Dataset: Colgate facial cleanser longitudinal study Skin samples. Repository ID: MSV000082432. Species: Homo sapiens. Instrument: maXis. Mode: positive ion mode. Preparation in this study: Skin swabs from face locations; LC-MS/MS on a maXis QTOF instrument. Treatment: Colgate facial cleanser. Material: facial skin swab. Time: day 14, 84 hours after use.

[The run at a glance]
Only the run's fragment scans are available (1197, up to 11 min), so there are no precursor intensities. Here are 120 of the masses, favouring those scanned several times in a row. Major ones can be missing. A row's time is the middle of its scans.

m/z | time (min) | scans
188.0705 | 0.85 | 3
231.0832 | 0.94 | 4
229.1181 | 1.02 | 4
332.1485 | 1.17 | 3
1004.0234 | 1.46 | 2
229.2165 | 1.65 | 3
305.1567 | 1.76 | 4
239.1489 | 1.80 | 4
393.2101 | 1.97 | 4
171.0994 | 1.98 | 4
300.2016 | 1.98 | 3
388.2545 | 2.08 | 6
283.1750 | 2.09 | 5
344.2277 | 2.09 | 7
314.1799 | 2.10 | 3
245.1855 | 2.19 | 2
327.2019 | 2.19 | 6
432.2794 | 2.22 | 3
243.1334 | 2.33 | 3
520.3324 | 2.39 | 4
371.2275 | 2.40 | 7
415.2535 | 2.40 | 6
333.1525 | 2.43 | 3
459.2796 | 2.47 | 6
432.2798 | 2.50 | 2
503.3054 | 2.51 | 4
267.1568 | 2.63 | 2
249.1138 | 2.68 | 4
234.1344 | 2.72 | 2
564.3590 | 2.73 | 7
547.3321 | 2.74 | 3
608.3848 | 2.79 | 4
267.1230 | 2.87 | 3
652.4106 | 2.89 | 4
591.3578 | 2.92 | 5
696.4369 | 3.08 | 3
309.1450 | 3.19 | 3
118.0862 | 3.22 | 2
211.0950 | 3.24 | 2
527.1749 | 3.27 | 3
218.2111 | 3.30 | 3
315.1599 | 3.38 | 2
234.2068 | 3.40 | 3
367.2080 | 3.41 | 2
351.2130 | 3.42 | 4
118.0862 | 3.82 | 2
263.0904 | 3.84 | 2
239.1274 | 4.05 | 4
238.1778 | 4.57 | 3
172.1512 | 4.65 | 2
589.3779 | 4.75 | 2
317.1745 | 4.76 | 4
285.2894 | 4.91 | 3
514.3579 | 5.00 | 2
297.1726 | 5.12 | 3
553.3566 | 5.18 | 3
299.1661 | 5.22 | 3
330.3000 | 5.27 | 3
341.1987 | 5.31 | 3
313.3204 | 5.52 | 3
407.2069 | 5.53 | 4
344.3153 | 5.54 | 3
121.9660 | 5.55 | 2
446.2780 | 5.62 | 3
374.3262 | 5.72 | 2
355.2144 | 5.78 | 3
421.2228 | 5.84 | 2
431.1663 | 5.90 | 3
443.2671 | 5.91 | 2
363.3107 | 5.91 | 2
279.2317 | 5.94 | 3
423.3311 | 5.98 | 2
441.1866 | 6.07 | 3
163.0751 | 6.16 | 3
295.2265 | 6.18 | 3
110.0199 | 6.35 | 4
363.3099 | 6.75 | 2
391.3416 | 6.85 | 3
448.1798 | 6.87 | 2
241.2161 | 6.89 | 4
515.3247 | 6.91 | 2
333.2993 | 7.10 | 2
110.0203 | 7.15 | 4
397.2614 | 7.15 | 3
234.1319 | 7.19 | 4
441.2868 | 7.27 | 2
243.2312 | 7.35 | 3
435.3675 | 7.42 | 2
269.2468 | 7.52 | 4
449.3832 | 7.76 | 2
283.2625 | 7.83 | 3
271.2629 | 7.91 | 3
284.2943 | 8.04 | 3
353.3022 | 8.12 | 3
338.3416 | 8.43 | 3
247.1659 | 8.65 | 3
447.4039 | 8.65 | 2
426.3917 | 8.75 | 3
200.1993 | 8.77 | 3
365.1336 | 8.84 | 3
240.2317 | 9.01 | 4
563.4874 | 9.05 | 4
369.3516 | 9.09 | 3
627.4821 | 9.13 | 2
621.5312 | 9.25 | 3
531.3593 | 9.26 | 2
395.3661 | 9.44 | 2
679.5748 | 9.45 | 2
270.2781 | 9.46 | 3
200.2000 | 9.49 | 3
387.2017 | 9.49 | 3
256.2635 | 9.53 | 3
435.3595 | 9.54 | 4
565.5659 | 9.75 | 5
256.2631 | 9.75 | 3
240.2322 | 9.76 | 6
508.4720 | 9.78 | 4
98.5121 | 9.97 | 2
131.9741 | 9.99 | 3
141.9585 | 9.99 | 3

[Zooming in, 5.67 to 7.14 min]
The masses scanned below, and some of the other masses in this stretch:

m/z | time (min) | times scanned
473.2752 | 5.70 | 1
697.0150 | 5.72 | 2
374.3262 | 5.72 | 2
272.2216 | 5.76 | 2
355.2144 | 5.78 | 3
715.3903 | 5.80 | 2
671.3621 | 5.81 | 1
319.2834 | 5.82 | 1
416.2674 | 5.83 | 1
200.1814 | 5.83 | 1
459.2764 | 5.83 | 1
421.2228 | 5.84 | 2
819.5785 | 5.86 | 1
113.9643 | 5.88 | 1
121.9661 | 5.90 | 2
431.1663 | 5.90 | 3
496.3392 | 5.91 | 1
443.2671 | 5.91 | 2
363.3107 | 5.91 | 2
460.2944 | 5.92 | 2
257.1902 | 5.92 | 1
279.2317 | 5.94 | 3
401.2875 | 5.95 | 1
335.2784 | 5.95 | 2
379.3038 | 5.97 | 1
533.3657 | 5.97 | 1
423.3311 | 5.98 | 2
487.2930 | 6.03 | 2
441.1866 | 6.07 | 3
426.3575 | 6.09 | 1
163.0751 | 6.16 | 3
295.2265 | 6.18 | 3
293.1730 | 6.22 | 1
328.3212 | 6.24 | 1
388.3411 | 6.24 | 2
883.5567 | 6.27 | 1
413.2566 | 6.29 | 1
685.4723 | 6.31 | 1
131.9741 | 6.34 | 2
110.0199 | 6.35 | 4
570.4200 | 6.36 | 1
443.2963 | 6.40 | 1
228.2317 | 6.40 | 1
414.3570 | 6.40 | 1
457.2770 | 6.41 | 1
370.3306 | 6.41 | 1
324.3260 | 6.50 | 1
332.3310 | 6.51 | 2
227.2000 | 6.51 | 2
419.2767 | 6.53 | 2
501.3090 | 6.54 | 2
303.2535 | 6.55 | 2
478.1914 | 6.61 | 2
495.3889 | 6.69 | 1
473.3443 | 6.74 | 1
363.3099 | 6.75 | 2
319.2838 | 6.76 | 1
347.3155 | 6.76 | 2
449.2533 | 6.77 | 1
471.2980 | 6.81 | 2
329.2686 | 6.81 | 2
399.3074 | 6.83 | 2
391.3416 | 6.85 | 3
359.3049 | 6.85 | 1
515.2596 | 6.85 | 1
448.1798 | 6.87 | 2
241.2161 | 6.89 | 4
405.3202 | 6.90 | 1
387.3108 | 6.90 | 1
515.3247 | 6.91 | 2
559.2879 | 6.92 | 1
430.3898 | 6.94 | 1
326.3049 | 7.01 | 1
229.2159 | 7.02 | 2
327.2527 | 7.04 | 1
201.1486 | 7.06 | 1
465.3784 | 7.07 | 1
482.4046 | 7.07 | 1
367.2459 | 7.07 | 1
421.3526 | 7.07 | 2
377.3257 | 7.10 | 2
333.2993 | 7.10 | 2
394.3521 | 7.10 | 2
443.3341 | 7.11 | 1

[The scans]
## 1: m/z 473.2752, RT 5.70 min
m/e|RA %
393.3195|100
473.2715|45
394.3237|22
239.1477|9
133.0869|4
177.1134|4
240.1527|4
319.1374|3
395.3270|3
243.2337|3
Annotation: Ion C21H45O9S+, likely [M+H]+ of C21H44O9S; structure open. (p = 0.91). Class: Organic sulfuric acids and derivatives.
Annotated peaks:
- m/z 393.3195 C21H45O6+
- m/z 133.0869 C6H13O3+
Possible structures for C21H44O9S [M+H]+ (probability):
- CCCCCCCCCCCOCCOCCOCCOCCOCCOS(=O)(=O)O (in silico), p=20%
- not listed, p=80%

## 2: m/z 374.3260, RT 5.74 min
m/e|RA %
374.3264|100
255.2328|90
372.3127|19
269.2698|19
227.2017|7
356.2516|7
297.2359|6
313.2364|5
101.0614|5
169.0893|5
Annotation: Best ion formula, uncertain: C21H44NO4+. A better scan would help confirm this. (p = 0.88).
Annotated peaks:
- m/z 374.3264 precursor
- m/z 255.2328 C16H31O2+
- m/z 227.2017 C14H27O2+

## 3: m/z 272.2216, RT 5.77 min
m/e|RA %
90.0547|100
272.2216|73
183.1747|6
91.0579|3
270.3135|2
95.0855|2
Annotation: Composition C15H30NO3+; not identified further. (p = 1.00). Class: Carboxylic acids and derivatives.
Annotated peaks:
- m/z 272.2216 precursor
- m/z 183.1747 C12H23O+
- m/z 90.0547 C3H8NO2+

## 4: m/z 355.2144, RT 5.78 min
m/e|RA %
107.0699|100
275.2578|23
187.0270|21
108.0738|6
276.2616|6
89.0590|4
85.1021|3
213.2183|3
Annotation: Likely 2-(2-dodecoxyethoxy)ethyl hydrogen sulfate, CCCCCCCCCCCCOCCOCCOS(=O)(=O)O or a close isomer (C16H34O6S, [M+H]+). (p = 0.76). Class: Organic sulfuric acids and derivatives.
Annotated peaks:
- m/z 275.2578 C16H35O3+
- m/z 187.0270 C4H11O6S+
- m/z 107.0699 C4H11O3+

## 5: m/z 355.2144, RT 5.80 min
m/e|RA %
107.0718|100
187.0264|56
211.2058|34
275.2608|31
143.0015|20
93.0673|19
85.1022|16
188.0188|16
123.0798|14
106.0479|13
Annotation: Best ion formula, uncertain: C16H35O6S+. A better scan would help confirm this.

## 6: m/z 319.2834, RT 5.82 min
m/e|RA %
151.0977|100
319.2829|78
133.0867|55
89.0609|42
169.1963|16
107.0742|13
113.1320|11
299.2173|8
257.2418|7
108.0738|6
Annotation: Composition C18H39O4+; not identified further. (p = 0.99). Class: Organooxygen compounds.
Annotated peaks:
- m/z 319.2829 precursor
- m/z 169.1963 C12H25+
- m/z 151.0977 C6H15O4+
- m/z 113.1320 C8H17+

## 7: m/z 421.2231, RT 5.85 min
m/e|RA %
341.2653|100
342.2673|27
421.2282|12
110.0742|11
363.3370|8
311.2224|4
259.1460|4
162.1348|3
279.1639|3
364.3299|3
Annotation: Best ion formula, uncertain: C18H38NaO7S+. (p = 0.58).
Annotated peaks:
- m/z 421.2282 precursor
- m/z 341.2653 C18H38NaO4+
- m/z 311.2224 C18H31O4+
Possible structures for C18H38O7S [M+Na]+ (probability):
- 2-[2-(2-dodecoxyethoxy)ethoxy]ethyl hydrogen sulfate, CCCCCCCCCCCCOCCOCCOCCOS(=O)(=O)O, p=44%
- not listed, p=56%

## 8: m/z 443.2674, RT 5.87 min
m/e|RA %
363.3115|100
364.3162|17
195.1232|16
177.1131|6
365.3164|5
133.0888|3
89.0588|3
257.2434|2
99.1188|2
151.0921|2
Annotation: Tentatively CCCCCCCCCCCCOCCOCCOCCOCCOS(=O)(=O)O or a related isomer (C20H42O8S, [M+H]+). A better scan would help confirm this. (p = 0.53).
Annotated peaks:
- m/z 363.3115 C20H43O5+
- m/z 195.1232 C8H19O5+
- m/z 177.1131 C8H17O4+

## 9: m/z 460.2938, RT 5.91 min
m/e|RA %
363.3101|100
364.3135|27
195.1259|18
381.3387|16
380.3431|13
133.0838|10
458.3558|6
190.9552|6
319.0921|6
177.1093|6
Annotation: Comes out with scan 8, and the two masses fit one molecule, C20H42O8S, as [M+H]+ there and [M+NH4]+ here. Tentatively CCCCCCCCCCCCOCCOCCOCCOCCOS(=O)(=O)O or a related isomer (C20H42O8S, [M+NH4]+). This ion alone may not settle the call. (p = 0.54).
Annotated peaks:
- m/z 363.3101 C20H43O5+

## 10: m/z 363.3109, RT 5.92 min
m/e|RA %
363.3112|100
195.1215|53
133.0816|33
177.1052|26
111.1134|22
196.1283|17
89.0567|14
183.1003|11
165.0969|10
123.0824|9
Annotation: Tentatively 3,6,9,12-Tetraoxatetracosan-1-ol, CCCCCCCCCCCCOCCOCCOCCOCCO or a related isomer (C20H42O5, [M+H]+).

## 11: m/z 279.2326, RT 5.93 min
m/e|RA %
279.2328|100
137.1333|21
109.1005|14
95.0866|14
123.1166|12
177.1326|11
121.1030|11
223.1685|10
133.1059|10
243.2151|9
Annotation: Best ion formula, uncertain: C18H31O2+.

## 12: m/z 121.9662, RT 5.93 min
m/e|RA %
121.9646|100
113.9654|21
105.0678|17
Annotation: Reads as inorganic or metal-containing ion. A better scan would help confirm this. (p = 0.74)

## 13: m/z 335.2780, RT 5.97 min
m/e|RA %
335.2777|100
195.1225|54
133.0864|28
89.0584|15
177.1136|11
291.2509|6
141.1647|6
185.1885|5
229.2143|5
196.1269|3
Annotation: Ion C18H39O5+, likely [M+H]+ of C18H38O5; structure open. A better scan would help confirm this. (p = 0.87).
Annotated peaks:
- m/z 335.2777 precursor
- m/z 195.1225 C8H19O5+
- m/z 141.1647 C10H21+
Possible structures for C18H38O5 [M+H]+ (probability):
- 2-[2-[2-(2-decoxyethoxy)ethoxy]ethoxy]ethanol, CCCCCCCCCCOCCOCCOCCOCCO, p=31%
- 2-[2-[2-[2-(2-methylnonoxy)ethoxy]ethoxy]ethoxy]ethanol, CCCCCCCC(C)COCCOCCOCCOCCO, p=4%
- 2-[2-[2-[2-(3-methylnonoxy)ethoxy]ethoxy]ethoxy]ethanol, CCCCCCC(C)CCOCCOCCOCCOCCO, p=3%
- 2-[2-[2-[2-(6-methylnonoxy)ethoxy]ethoxy]ethoxy]ethanol, CCCC(C)CCCCCOCCOCCOCCOCCO, p=3%
- not listed, p=59%

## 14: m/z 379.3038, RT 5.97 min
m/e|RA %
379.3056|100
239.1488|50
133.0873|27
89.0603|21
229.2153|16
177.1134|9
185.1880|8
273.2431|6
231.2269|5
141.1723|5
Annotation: Ion C20H43O6+, likely [M+H]+ of C20H42O6; structure open. (p = 0.94). Class: Organooxygen compounds.
Annotated peaks:
- m/z 379.3056 precursor
- m/z 273.2431 C16H33O3+
- m/z 239.1488 C10H23O6+
- m/z 229.2153 C14H29O2+
- m/z 177.1134 C8H17O4+
- m/z 133.0873 C6H13O3+
- m/z 89.0603 C4H9O2+
Possible structures for C20H42O6 [M+H]+ (probability):
- 2-[2-[2-[2-(2-decoxyethoxy)ethoxy]ethoxy]ethoxy]ethanol, CCCCCCCCCCOCCOCCOCCOCCOCCO, p=52%
- CCCCCCC(C)CCOCCOCCOCCOCCOCCO, p=4%
- not listed, p=44%

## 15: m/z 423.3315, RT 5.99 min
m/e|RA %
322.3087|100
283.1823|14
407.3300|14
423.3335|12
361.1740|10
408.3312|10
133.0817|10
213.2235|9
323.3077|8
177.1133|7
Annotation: Best ion formula, uncertain: C22H47O7+. A better scan would help confirm this.

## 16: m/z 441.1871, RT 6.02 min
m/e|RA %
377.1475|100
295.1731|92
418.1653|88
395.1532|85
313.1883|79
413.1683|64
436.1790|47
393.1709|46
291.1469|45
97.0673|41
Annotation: Unknown.

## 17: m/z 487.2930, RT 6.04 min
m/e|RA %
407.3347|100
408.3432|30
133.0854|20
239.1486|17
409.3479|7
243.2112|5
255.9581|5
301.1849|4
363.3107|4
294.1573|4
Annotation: Likely C12-alkyl-5-ethoxy-sulfate, CCCCCCCCCCCCOCCOCCOCCOCCOCCOS(=O)(=O)O or a close isomer (C22H46O9S, [M+H]+). (p = 0.71). Class: Organic sulfuric acids and derivatives.
Annotated peaks:
- m/z 407.3347 C22H47O6+
- m/z 363.3107 C20H43O5+
- m/z 243.2112 C18H27+
- m/z 133.0854 C6H13O3+

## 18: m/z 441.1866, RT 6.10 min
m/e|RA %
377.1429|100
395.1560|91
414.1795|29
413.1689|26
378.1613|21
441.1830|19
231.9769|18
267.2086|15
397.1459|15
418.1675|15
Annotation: Precursor loses HCN to 414.1795.

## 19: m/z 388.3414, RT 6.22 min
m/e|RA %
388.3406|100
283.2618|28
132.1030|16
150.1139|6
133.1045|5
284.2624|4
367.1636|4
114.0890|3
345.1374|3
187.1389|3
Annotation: Best ion formula, uncertain: C22H46NO4+. A better scan would help confirm this. (p = 0.71).
Annotated peaks:
- m/z 388.3406 precursor
- m/z 283.2618 C18H35O2+
- m/z 150.1139 C6H16NO3+
- m/z 132.1030 C6H14NO2+

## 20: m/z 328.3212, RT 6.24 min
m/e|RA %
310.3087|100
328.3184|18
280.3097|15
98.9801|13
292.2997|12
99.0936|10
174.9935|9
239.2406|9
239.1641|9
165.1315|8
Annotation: Composition C20H42NO2+; not identified further. (p = 0.95).
Annotated peaks:
- m/z 328.3184 precursor
- m/z 310.3087 C20H40NO+
- m/z 292.2997 C20H38N+
Possible structures for C20H41NO2 [M+H]+ (probability):
- N,N-Dimethylsphingosine, CCCCCCCCCCCCCC=CC(O)C(CO)N(C)C, p=17%
- 6-(tetradecylamino)hexanoic acid, CCCCCCCCCCCCCCNCCCCCC(=O)O, p=8%
- NAE 18:0, CCCCCCCCCCCCCCCCCC(=O)NCCO, p=4%
- not listed, p=71%

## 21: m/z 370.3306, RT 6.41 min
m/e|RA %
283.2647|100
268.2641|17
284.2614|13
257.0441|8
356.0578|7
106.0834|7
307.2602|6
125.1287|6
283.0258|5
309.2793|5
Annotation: Composition C22H44NO3+; not identified further. (p = 0.91).
Annotated peaks:
- m/z 309.2793 C20H37O2+
- m/z 283.2647 C18H35O2+
- m/z 268.2641 C17H34NO+

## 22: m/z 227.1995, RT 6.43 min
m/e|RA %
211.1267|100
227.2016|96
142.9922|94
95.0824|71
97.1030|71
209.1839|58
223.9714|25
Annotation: Composition C14H27O2+; not identified further. A better scan would help confirm this. Some main peaks are unassigned, so the spectrum may be mixed.

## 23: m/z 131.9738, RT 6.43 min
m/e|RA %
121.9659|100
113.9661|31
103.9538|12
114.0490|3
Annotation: Reads as inorganic or metal-containing ion. (p = 0.80)

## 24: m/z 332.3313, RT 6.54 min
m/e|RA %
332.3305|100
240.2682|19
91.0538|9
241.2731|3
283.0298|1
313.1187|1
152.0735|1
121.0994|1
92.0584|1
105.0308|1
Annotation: Benzyl-dimethyl-tetradecylammonium, CCCCCCCCCCCCCC[N+](C)(C)Cc1ccccc1 or a close isomer (C23H42N, [M]+). (p = 0.93). Class: Benzene and substituted derivatives. A better scan would help confirm this.
Annotated peaks:
- m/z 332.3305 precursor
- m/z 240.2682 C16H34N+
- m/z 91.0538 C7H7+
Possible structures (probability):
- Benzyl-dimethyl-tetradecylammonium, CCCCCCCCCCCCCC[N+](C)(C)Cc1ccccc1 as [M]+, p=39%
- N-benzylhexadecan-1-amine, CCCCCCCCCCCCCCCCNCc1ccccc1 as [M+H]+, p=4%
- N-benzyl-14-methylpentadecan-1-amine, CC(C)CCCCCCCCCCCCCNCc1ccccc1 as [M+H]+, p=3%
- not listed, p=54%

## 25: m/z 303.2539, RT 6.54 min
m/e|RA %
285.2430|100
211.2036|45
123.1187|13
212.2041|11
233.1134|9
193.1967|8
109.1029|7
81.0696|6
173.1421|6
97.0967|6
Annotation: Tentatively the lipid MG 14:0 (C17H34O4, [M+H]+). A better scan would help confirm this. (p = 0.68).
Annotated peaks:
- m/z 285.2430 C17H33O3+
- m/z 193.1967 C14H25+
- m/z 81.0696 C6H9+

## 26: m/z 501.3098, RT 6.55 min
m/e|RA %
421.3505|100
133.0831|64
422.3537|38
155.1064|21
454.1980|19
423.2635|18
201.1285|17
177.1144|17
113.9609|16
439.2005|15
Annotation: Best ion formula, uncertain: C23H49O9S+. A better scan would help confirm this.

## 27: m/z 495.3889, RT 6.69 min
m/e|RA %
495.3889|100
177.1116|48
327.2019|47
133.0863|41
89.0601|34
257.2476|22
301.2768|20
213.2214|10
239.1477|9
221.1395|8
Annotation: Composition C26H55O8+; not identified further. (p = 0.98). Class: Organooxygen compounds. May be an in-source fragment.
Annotated peaks:
- m/z 495.3889 precursor
- m/z 327.2019 C14H31O8+
- m/z 257.2476 C16H33O2+
- m/z 239.1477 C10H23O6+
- m/z 221.1395 C10H21O5+
- m/z 213.2214 C14H29O+
- m/z 177.1116 C8H17O4+
- m/z 133.0863 C6H13O3+
- m/z 89.0601 C4H9O2+

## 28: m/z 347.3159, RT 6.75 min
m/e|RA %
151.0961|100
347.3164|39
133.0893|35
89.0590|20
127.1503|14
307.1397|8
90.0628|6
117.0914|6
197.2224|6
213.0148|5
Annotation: Likely 2-[2-(2-tetradecoxyethoxy)ethoxy]ethanol, CCCCCCCCCCCCCCOCCOCCOCCO or a close isomer (C20H42O4, [M+H]+). (p = 0.70).
Annotated peaks:
- m/z 347.3164 precursor
- m/z 151.0961 C6H15O4+
- m/z 117.0914 C6H13O2+

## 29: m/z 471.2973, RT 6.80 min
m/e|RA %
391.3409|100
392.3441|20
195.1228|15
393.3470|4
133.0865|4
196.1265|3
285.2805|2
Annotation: Likely CCCCCCCCCCCCCCOCCOCCOCCOCCOS(=O)(=O)O or a close isomer (C22H46O8S, [M+H]+). (p = 0.72). Class: Organic sulfuric acids and derivatives.
Annotated peaks:
- m/z 391.3409 C22H47O5+
- m/z 195.1228 C8H19O5+

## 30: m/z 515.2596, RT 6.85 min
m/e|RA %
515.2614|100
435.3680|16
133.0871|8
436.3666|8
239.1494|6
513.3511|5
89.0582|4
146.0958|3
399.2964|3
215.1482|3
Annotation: Elutes with scan 29, and the two masses fit one molecule, C22H46O8S, as [M+H]+ there and [M+2Na-H]+ here. Without that clue: No annotation.

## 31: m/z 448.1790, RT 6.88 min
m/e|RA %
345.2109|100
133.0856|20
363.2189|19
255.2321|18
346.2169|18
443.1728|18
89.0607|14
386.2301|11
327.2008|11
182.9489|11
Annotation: By mass alone: 89.0607 C4H9O2+.

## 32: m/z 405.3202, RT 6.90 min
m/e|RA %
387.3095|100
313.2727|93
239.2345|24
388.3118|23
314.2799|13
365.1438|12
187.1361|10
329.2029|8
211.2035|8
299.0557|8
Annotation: Ion C22H45O6+, likely [M+H]+ of C22H44O6; structure open. (p = 0.83). Class: Glycerolipids.
Annotated peaks:
- m/z 387.3095 C22H43O5+
- m/z 313.2727 C19H37O3+
Possible structures for C22H44O6 [M+H]+ (probability):
- [3-(2,3-dihydroxypropoxy)-2-hydroxypropyl] hexadecanoate, CCCCCCCCCCCCCCCC(=O)OCC(O)COCC(O)CO, p=19%
- [2-(2,3-dihydroxypropoxy)-3-hydroxypropyl] hexadecanoate, CCCCCCCCCCCCCCCC(=O)OCC(CO)OCC(O)CO, p=7%
- not listed, p=74%

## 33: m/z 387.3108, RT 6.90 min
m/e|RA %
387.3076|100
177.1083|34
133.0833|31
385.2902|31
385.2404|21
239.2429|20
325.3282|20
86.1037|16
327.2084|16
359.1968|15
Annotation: Best ion formula, uncertain: C22H43O5+. This ion alone may not settle the call. Some main peaks are unassigned, so the spectrum may be mixed.

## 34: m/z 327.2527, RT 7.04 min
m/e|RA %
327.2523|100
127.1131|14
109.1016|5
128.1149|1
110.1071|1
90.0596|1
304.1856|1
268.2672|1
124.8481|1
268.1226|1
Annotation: Best ion formula, uncertain: C19H35O4+. This ion alone may not settle the call. (p = 0.76).
Annotated peaks:
- m/z 327.2523 precursor
- m/z 127.1131 C8H15O+
- m/z 109.1016 C8H13+

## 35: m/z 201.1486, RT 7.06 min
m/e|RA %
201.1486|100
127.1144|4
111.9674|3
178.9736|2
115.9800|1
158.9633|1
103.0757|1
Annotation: Composition C11H21O3+; not identified further. A better scan would help confirm this.

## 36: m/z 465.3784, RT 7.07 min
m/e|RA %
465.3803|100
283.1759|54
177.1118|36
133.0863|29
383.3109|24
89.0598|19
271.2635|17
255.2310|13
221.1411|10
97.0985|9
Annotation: Ion C25H53O7+, likely [M+H]+ of C25H52O7; structure open. (p = 0.95). Class: Organooxygen compounds.
Annotated peaks:
- m/z 465.3803 precursor
- m/z 283.1759 C12H27O7+
- m/z 271.2635 C17H35O2+
- m/z 255.2310 C16H31O2+
Possible structures for C25H52O7 [M+H]+ (probability):
- CCCCCCCCCCCCCOCCOCCOCCOCCOCCOCCO, p=10%
- not listed, p=90%

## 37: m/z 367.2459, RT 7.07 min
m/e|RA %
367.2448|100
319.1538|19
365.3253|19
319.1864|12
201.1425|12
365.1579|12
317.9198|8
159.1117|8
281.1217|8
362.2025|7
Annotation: Composition C19H36NaO5+; not identified further. This ion alone may not settle the call.

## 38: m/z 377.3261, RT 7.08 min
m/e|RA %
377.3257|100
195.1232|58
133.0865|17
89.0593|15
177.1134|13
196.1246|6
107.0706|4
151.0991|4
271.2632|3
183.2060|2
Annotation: Ion C21H45O5+, likely [M+H]+ of C21H44O5; structure open. (p = 0.95). Class: Organooxygen compounds.
Annotated peaks:
- m/z 377.3257 precursor
- m/z 271.2632 C17H35O2+
- m/z 195.1232 C8H19O5+
- m/z 107.0706 C4H11O3+
Possible structures for C21H44O5 [M+H]+ (probability):
- 2-[2-[2-(2-tridecoxyethoxy)ethoxy]ethoxy]ethanol, CCCCCCCCCCCCCOCCOCCOCCOCCO, p=43%
- 2-[2-[2-[2-(11-methyldodecoxy)ethoxy]ethoxy]ethoxy]ethanol, CC(C)CCCCCCCCCCOCCOCCOCCOCCO, p=5%
- not listed, p=52%

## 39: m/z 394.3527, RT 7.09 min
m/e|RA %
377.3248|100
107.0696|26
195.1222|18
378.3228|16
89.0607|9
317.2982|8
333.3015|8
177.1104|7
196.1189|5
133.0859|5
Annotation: Elutes with scan 38, and the two masses fit one molecule, C21H44O5, as [M+H]+ there and [M+NH4]+ here. So this ion is probably C21H48NO5+.
Annotated peaks:
- m/z 378.3228 C20H44NO5+
- m/z 377.3248 C21H45O5+
- m/z 333.3015 C19H41O4+
- m/z 196.1189 C7H18NO5+
- m/z 195.1222 C8H19O5+
- m/z 107.0696 C4H11O3+
Possible structures for C21H44O5 [M+NH4]+ (probability):
- 2-[2-[2-(2-tridecoxyethoxy)ethoxy]ethoxy]ethanol, CCCCCCCCCCCCCOCCOCCOCCOCCO, p=24%
- 2-[2-[2-[2-(11-methyldodecoxy)ethoxy]ethoxy]ethoxy]ethanol, CC(C)CCCCCCCCCCOCCOCCOCCOCCO, p=10%
- CCCCCCCCCC(C)CCOCCOCCOCCOCCO (in silico), p=3%
- not listed, p=63%

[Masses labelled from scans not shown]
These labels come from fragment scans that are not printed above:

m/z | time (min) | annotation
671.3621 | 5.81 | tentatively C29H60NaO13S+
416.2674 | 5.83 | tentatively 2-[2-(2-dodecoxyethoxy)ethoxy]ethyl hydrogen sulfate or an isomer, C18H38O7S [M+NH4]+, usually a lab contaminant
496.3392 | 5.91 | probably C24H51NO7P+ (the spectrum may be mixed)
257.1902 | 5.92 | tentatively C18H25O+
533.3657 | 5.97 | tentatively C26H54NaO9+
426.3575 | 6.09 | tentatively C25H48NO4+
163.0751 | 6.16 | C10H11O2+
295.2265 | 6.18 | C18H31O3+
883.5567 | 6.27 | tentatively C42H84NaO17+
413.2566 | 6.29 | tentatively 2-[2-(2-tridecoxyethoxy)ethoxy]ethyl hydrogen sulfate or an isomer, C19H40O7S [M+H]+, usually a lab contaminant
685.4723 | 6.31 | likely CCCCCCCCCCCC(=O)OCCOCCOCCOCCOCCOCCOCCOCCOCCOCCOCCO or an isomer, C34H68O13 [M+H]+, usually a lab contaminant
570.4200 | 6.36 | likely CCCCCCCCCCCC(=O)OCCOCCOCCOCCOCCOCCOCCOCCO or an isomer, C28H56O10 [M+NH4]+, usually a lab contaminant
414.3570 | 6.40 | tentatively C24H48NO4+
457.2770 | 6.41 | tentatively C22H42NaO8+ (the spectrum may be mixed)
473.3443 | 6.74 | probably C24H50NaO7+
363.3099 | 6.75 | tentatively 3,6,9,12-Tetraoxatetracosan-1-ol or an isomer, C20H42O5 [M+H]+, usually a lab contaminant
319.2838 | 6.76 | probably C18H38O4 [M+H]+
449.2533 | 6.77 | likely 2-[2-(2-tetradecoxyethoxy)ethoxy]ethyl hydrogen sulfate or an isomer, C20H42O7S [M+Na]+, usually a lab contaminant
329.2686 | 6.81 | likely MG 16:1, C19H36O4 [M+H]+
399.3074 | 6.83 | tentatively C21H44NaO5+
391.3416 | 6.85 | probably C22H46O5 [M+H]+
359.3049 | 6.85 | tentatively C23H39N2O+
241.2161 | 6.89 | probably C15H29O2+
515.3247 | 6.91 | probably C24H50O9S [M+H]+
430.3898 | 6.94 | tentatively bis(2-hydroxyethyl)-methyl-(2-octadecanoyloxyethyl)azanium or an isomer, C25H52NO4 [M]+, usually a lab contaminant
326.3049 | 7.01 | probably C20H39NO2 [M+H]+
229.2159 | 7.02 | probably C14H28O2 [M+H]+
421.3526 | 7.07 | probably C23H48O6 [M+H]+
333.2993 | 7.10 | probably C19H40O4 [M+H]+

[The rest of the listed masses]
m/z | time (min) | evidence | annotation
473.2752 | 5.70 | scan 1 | probably C21H44O9S [M+H]+, in a PEG-type series, so probably a contaminant
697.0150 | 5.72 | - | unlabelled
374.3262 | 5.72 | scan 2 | tentatively C21H44NO4+
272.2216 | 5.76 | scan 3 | C15H30NO3+
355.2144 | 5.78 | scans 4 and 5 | likely 2-(2-dodecoxyethoxy)ethyl hydrogen sulfate or an isomer, C16H34O6S [M+H]+, usually a lab contaminant
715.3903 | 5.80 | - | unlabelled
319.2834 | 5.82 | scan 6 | C18H39O4+
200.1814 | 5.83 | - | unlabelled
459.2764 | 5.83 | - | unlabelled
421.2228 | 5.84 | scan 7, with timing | probably [M+Na]+ of the molecule that gives 416.2674 (C18H38O7S), usually a lab contaminant
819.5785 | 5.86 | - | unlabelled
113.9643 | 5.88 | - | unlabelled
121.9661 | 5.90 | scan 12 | probably an inorganic or metal-containing ion
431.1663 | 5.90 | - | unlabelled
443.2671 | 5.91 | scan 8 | tentatively CCCCCCCCCCCCOCCOCCOCCOCCOS(=O)(=O)O or an isomer, C20H42O8S [M+H]+, usually a lab contaminant
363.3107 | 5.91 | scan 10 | tentatively 3,6,9,12-Tetraoxatetracosan-1-ol or an isomer, C20H42O5 [M+H]+, usually a lab contaminant
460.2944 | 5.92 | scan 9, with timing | probably [M+NH4]+ of the molecule that gives 443.2671 (tentatively CCCCCCCCCCCCOCCOCCOCCOCCOS(=O)(=O)O or an isomer), usually a lab contaminant
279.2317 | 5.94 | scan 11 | tentatively C18H31O2+
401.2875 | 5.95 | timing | probably [M+Na]+ of the molecule that gives 379.3038 (C20H42O6)
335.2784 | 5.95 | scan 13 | probably C18H38O5 [M+H]+
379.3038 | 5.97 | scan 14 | probably C20H42O6 [M+H]+
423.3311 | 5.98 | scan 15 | tentatively C22H47O7+
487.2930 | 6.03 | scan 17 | likely C12-alkyl-5-ethoxy-sulfate or an isomer, C22H46O9S [M+H]+, usually a lab contaminant
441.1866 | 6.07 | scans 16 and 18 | unlabelled
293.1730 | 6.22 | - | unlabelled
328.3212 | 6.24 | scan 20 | C20H42NO2+
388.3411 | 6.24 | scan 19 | tentatively C22H46NO4+
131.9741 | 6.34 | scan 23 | probably an inorganic or metal-containing ion
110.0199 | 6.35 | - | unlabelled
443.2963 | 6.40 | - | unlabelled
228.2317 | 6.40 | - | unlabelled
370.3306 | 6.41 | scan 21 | C22H44NO3+
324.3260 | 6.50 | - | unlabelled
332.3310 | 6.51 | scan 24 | likely Benzyl-dimethyl-tetradecylammonium or an isomer, C23H42N [M]+, usually a lab contaminant
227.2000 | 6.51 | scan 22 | probably C14H27O2+ (the spectrum may be mixed)
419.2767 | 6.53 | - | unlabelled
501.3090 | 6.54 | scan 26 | tentatively C23H49O9S+
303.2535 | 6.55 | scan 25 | tentatively MG 14:0, C17H34O4 [M+H]+
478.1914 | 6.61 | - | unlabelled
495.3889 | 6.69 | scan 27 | C26H55O8+
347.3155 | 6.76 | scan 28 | likely 2-[2-(2-tetradecoxyethoxy)ethoxy]ethanol or an isomer, C20H42O4 [M+H]+, usually a lab contaminant
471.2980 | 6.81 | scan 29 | likely CCCCCCCCCCCCCCOCCOCCOCCOCCOS(=O)(=O)O or an isomer, C22H46O8S [M+H]+, usually a lab contaminant
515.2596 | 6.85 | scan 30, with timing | probably [M+2Na-H]+ of the molecule that gives 471.2980 (likely CCCCCCCCCCCCCCOCCOCCOCCOCCOS(=O)(=O)O or an isomer), usually a lab contaminant
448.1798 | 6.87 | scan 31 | unlabelled
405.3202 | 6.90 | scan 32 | probably C22H44O6 [M+H]+
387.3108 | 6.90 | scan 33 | tentatively C22H43O5+ (the spectrum may be mixed)
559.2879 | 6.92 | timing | probably [M+2Na-H]+ of the molecule that gives 515.3247 (C24H50O9S)
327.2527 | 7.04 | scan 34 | tentatively C19H35O4+
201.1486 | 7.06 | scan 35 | probably C11H21O3+
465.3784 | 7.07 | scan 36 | probably C25H52O7 [M+H]+
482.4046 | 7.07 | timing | probably [M+NH4]+ of the molecule that gives 465.3784 (C25H52O7)
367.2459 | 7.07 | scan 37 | probably C19H36NaO5+
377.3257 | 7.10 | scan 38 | probably C21H44O5 [M+H]+
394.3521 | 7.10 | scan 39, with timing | probably [M+NH4]+ of the molecule that gives 377.3257 (C21H44O5)
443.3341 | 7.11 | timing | probably [M+Na]+ of the molecule that gives 421.3526 (C23H48O6)

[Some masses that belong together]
- At 5.83 min, 2 masses probably come from one molecule, tentatively 2-[2-(2-dodecoxyethoxy)ethoxy]ethyl hydrogen sulfate or an isomer (C18H38O7S), usually a lab contaminant: 416.2674 [M+NH4]+ and 421.2228 [M+Na]+.
- At 5.91 min, 2 masses probably come from one molecule, tentatively CCCCCCCCCCCCOCCOCCOCCOCCOS(=O)(=O)O or an isomer (C20H42O8S), usually a lab contaminant: 443.2671 [M+H]+ and 460.2944 [M+NH4]+.
- At 5.97 min, 2 masses probably come from one molecule, C20H42O6: 379.3038 [M+H]+ and 401.2875 [M+Na]+.
- At 6.81 min, 2 masses probably come from one molecule, likely CCCCCCCCCCCCCCOCCOCCOCCOCCOS(=O)(=O)O or an isomer (C22H46O8S), usually a lab contaminant: 471.2980 [M+H]+ and 515.2596 [M+2Na-H]+.
- At 6.91 min, 2 masses probably come from one molecule, C24H50O9S: 515.3247 [M+H]+ and 559.2879 [M+2Na-H]+.
- At 7.07 min, 2 masses probably come from one molecule, C25H52O7: 465.3784 [M+H]+ and 482.4046 [M+NH4]+.
- At 7.07 min, 2 masses probably come from one molecule, C23H48O6: 421.3526 [M+H]+ and 443.3341 [M+Na]+.
- At 7.10 min, 2 masses probably come from one molecule, C21H44O5: 377.3257 [M+H]+ and 394.3521 [M+NH4]+.